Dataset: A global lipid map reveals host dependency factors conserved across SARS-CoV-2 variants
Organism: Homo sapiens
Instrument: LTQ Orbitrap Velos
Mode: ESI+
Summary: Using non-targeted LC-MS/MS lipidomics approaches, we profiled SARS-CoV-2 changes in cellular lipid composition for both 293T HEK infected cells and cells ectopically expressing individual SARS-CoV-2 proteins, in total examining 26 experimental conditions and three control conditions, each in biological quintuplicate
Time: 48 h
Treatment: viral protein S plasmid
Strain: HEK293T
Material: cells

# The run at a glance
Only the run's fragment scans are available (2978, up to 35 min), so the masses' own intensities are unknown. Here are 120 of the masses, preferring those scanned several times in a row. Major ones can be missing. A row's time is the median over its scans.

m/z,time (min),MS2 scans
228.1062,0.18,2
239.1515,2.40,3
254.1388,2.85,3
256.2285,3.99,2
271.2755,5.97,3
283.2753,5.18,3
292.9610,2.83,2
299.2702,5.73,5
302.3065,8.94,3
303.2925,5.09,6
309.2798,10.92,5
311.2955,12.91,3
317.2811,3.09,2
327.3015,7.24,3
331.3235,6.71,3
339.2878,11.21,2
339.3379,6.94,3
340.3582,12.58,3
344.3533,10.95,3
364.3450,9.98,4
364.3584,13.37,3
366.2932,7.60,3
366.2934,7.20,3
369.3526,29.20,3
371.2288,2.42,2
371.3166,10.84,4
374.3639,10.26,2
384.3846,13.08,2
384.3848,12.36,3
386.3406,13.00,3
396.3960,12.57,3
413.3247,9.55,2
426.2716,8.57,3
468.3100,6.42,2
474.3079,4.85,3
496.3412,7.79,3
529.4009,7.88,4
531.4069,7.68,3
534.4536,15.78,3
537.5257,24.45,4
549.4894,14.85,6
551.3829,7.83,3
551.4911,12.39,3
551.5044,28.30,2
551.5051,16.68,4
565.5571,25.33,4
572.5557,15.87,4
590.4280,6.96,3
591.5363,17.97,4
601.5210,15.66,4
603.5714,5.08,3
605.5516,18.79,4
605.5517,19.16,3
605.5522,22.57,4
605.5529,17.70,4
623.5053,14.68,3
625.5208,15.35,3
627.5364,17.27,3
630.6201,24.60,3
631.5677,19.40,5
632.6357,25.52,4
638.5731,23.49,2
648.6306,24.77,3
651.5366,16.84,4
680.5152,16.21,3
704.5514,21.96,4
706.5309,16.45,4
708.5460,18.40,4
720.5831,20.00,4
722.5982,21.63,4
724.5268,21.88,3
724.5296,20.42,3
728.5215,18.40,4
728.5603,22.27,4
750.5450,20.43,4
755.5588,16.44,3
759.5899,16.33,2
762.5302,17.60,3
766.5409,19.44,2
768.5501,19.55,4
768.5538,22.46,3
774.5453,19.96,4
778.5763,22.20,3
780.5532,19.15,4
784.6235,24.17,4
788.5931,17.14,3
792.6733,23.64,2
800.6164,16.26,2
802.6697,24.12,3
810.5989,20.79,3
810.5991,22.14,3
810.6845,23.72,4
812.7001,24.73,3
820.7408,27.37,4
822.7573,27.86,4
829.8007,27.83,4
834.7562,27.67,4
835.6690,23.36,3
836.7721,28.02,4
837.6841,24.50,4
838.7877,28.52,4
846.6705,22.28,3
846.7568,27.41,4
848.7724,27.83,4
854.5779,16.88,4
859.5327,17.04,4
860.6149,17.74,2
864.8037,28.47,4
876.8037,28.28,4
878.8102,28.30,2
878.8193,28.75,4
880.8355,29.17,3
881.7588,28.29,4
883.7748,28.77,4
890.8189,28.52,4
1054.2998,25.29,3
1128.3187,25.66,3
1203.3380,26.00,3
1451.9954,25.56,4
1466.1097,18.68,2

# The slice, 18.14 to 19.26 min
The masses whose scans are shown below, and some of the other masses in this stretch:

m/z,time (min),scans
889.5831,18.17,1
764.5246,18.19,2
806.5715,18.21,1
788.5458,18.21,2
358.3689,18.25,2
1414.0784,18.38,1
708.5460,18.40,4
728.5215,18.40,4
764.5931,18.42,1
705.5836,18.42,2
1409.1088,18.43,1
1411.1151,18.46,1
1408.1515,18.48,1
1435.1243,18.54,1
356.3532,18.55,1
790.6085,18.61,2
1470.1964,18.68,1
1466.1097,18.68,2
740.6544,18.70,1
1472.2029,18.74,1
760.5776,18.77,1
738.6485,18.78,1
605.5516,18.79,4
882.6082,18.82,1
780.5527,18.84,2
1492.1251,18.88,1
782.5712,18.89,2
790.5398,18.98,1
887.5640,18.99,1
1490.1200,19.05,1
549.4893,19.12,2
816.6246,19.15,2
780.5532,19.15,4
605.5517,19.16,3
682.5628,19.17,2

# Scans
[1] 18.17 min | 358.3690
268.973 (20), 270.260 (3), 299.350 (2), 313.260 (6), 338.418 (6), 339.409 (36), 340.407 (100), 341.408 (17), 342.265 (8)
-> Best ion formula, uncertain: C22H48NO2+.

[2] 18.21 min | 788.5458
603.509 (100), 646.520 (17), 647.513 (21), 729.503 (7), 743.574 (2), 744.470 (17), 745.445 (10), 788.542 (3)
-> Ion C42H79NO10P+, likely [M+H]+ of C42H78NO10P; structure open. Estimated probability 0.93. Class: Glycerophospholipids. This scan alone may not settle the call.
Annotated peaks: 788.542 C42H79NO10P+ precursor; 646.520 C36H73NO6P+

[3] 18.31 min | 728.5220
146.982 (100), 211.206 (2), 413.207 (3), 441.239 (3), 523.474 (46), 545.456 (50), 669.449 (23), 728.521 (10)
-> Ion C38H76NNaO8P+, likely [M+Na]+ of C38H76NO8P; structure open. Estimated probability 0.90. Class: Glycerophospholipids.
Annotated peaks: 728.521 C38H76NNaO8P+ precursor; 669.449 C35H67NaO8P+ (C3H9N lost); 545.456 C33H62NaO4+; 523.474 C33H63O4+; 146.982 C2H5NaO4P+

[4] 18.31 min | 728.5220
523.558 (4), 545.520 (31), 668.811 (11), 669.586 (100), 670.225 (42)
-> Best ion formula, uncertain: C38H76NNaO8P+. Much of the strong signal is not assigned to this ion.

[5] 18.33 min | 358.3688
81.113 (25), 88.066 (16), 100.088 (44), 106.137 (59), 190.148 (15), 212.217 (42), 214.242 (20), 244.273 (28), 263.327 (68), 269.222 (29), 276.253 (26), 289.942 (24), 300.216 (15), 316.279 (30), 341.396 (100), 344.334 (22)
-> Best ion formula, uncertain: C22H48NO2+. Much of the strong signal is not assigned to this ion.

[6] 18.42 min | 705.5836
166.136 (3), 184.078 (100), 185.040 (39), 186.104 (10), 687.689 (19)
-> Best ion formula, uncertain: C47H77O4+. This scan alone may not settle the call. Much of the strong signal is not assigned to this ion.

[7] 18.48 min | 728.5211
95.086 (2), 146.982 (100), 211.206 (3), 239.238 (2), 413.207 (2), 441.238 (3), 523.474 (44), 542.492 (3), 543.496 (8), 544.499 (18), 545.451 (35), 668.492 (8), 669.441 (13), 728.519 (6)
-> Ion C38H76NNaO8P+, likely [M+Na]+ of C38H76NO8P; structure open. Estimated probability 0.89.
Annotated peaks: 728.519 C38H76NNaO8P+ precursor; 523.474 C33H63O4+; 146.982 C2H5NaO4P+

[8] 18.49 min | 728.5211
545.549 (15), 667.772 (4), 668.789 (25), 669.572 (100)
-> Ion formula C38H76NNaO8P+; adduct and structure open. This scan alone may not settle the call. Much of the strong signal is not assigned to this ion.

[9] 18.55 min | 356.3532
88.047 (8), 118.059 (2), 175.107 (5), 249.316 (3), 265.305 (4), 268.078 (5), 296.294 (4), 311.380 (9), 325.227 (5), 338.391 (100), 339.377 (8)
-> Ion formula C22H46NO2+; adduct and structure open. Much of the strong signal is not assigned to this ion.

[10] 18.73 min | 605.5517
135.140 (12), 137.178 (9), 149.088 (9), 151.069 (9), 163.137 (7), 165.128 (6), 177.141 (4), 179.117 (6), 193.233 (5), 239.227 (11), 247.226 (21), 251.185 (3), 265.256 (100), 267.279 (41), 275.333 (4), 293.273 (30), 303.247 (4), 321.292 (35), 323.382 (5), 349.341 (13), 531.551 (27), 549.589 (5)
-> Best ion formula, uncertain: C39H73O4+. Much of the strong signal is not assigned to this ion.

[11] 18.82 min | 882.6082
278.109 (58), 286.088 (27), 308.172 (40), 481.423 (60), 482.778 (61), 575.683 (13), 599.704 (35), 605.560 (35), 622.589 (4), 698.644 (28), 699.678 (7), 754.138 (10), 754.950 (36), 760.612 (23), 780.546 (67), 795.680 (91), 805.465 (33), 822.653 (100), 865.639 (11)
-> Best ion formula, uncertain: C45H89NO13P+.

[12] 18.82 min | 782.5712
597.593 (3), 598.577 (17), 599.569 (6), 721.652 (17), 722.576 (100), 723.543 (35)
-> Best ion formula, uncertain: C44H81NO8P+.

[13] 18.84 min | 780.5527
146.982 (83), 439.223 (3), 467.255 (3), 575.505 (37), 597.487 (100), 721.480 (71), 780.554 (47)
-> Ion C42H80NNaO8P+, likely [M+Na]+ of C42H80NO8P; structure open. Estimated probability 0.83. Class: Glycerophospholipids.
Annotated peaks: 780.554 C42H80NNaO8P+ precursor; 721.480 C39H71NaO8P+ (C3H9N lost); 575.505 C37H67O4+; 146.982 C2H5NaO4P+

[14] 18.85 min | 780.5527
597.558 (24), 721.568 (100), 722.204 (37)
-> Ion formula C42H80NNaO8P+; adduct and structure open. This scan alone may not settle the call.

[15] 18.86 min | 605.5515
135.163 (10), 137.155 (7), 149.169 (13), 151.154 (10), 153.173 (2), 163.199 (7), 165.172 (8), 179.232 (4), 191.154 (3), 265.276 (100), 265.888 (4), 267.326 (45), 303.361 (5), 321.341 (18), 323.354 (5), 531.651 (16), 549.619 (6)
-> Best ion formula, uncertain: C39H73O4+. This scan alone may not settle the call. Much of the strong signal is not assigned to this ion.

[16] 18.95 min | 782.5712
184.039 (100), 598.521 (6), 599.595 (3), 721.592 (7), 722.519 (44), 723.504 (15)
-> A weak lead: PC 36:4, C44H80NO8P, [M+H]+. Estimated probability 0.63.
Annotated peaks: 598.521 C39H68NO3+; 184.039 C11H6NO2+

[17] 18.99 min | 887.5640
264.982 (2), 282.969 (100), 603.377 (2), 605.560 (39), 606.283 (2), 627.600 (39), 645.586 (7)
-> Ion C45H85NaO13P+, likely [M+Na]+ of C45H85O13P; structure open. This scan alone may not settle the call. Estimated probability 0.76.

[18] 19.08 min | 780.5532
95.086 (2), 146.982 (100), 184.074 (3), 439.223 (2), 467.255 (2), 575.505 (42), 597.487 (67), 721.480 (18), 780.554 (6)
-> Ion C42H80NNaO8P+, likely [M+Na]+ of C42H80NO8P; structure open. Estimated probability 0.83.
Annotated peaks: 780.554 C42H80NNaO8P+ precursor; 721.480 C39H71NaO8P+ (C3H9N lost); 575.505 C37H67O4+; 146.982 C2H5NaO4P+

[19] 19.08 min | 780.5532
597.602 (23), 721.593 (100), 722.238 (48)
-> Best ion formula, uncertain: C42H80NNaO8P+. This scan alone may not settle the call. Much of the strong signal is not assigned to this ion.

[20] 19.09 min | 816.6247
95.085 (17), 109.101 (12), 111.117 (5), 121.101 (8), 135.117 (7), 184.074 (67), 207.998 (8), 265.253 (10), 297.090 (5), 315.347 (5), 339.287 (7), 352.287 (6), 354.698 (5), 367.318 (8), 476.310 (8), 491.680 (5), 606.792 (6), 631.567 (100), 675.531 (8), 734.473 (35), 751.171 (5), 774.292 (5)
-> Small ions: 135.117 C10H15+, 121.101 C9H13+, 109.101 C8H13+, 95.085 C7H11+.

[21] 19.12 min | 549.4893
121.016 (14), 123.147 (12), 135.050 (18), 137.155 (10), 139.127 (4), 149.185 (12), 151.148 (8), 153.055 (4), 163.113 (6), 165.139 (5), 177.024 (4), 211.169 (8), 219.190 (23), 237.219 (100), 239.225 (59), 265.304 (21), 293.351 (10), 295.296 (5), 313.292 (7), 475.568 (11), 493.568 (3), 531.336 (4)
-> Ion formula C35H65O4+; adduct and structure open. This scan alone may not settle the call. Much of the strong signal is not assigned to this ion.

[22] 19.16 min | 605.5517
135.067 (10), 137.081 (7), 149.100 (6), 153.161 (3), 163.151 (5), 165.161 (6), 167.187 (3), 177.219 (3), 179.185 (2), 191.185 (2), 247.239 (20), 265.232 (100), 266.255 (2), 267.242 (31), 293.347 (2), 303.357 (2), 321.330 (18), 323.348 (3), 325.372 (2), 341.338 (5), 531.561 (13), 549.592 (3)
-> Best ion formula, uncertain: C39H73O4+. Much of the strong signal is not assigned to this ion.

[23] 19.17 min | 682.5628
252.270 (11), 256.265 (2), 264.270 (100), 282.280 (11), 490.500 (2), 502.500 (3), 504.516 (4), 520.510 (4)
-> Probably HexCer 34:1;O2, C40H77NO8, as [M+H-H2O]+. Estimated probability 0.81.
Annotated peaks: 520.510 C34H66NO2+; 504.516 C34H66NO+; 282.280 C18H36NO+; 264.270 C18H34N+; 252.270 C17H34N+

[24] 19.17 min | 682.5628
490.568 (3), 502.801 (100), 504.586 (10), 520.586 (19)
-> Ion formula C40H76NO7+; adduct and structure open. This scan alone may not settle the call. Much of the strong signal is not assigned to this ion.

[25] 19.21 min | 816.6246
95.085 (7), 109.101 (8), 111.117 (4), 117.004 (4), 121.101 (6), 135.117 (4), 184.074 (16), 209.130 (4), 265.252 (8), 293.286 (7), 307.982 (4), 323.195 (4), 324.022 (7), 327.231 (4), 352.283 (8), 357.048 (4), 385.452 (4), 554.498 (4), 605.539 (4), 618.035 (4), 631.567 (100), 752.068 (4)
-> Small ions: 121.101 C9H13+, 95.085 C7H11+.

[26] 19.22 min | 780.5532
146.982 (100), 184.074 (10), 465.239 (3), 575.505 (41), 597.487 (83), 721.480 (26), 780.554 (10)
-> Ion C42H80NNaO8P+, likely [M+Na]+ of C42H80NO8P; structure open. Estimated probability 0.83. Class: Glycerophospholipids.
Annotated peaks: 780.554 C42H80NNaO8P+ precursor; 721.480 C39H71NaO8P+ (C3H9N lost); 146.982 C2H5NaO4P+

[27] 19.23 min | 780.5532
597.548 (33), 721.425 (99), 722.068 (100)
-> Ion formula C42H80NNaO8P+; adduct and structure open. This scan alone may not settle the call. Much of the strong signal is not assigned to this ion.

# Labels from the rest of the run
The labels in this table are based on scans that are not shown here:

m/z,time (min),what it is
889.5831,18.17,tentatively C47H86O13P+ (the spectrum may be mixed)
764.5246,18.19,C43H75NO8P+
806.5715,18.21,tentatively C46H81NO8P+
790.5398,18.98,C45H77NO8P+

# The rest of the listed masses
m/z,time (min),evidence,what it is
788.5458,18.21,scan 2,probably C42H78NO10P [M+H]+
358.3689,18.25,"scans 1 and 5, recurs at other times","tentatively C22H48NO2+ (perhaps background, or a peak's tail)"
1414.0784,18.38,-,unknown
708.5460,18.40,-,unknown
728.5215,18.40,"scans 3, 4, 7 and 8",probably C38H76NO8P [M+Na]+
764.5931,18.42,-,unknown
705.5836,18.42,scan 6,tentatively C47H77O4+ (the spectrum may be mixed)
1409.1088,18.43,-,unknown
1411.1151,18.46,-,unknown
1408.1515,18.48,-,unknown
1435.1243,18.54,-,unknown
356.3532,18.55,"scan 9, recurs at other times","probably C22H46NO2+ (the spectrum may be mixed) (perhaps background, or a peak's tail)"
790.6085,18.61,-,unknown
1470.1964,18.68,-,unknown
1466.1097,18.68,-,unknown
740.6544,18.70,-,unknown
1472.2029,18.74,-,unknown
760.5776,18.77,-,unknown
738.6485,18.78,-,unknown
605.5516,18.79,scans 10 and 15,tentatively C39H73O4+ (the spectrum may be mixed)
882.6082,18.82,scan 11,tentatively C45H89NO13P+
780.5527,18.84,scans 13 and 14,probably C42H80NO8P [M+Na]+
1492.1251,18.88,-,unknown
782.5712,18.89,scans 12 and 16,"tentatively PC 36:4, C44H80NO8P [M+H]+"
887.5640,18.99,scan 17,probably C45H85O13P [M+Na]+
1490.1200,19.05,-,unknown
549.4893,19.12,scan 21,probably C35H65O4+ (the spectrum may be mixed)
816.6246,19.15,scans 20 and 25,unknown
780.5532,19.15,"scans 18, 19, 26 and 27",probably C42H80NO8P [M+Na]+
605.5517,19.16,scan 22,tentatively C39H73O4+ (the spectrum may be mixed)
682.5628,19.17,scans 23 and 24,"likely HexCer 34:1;O2, C40H77NO8 [M+H-H2O]+"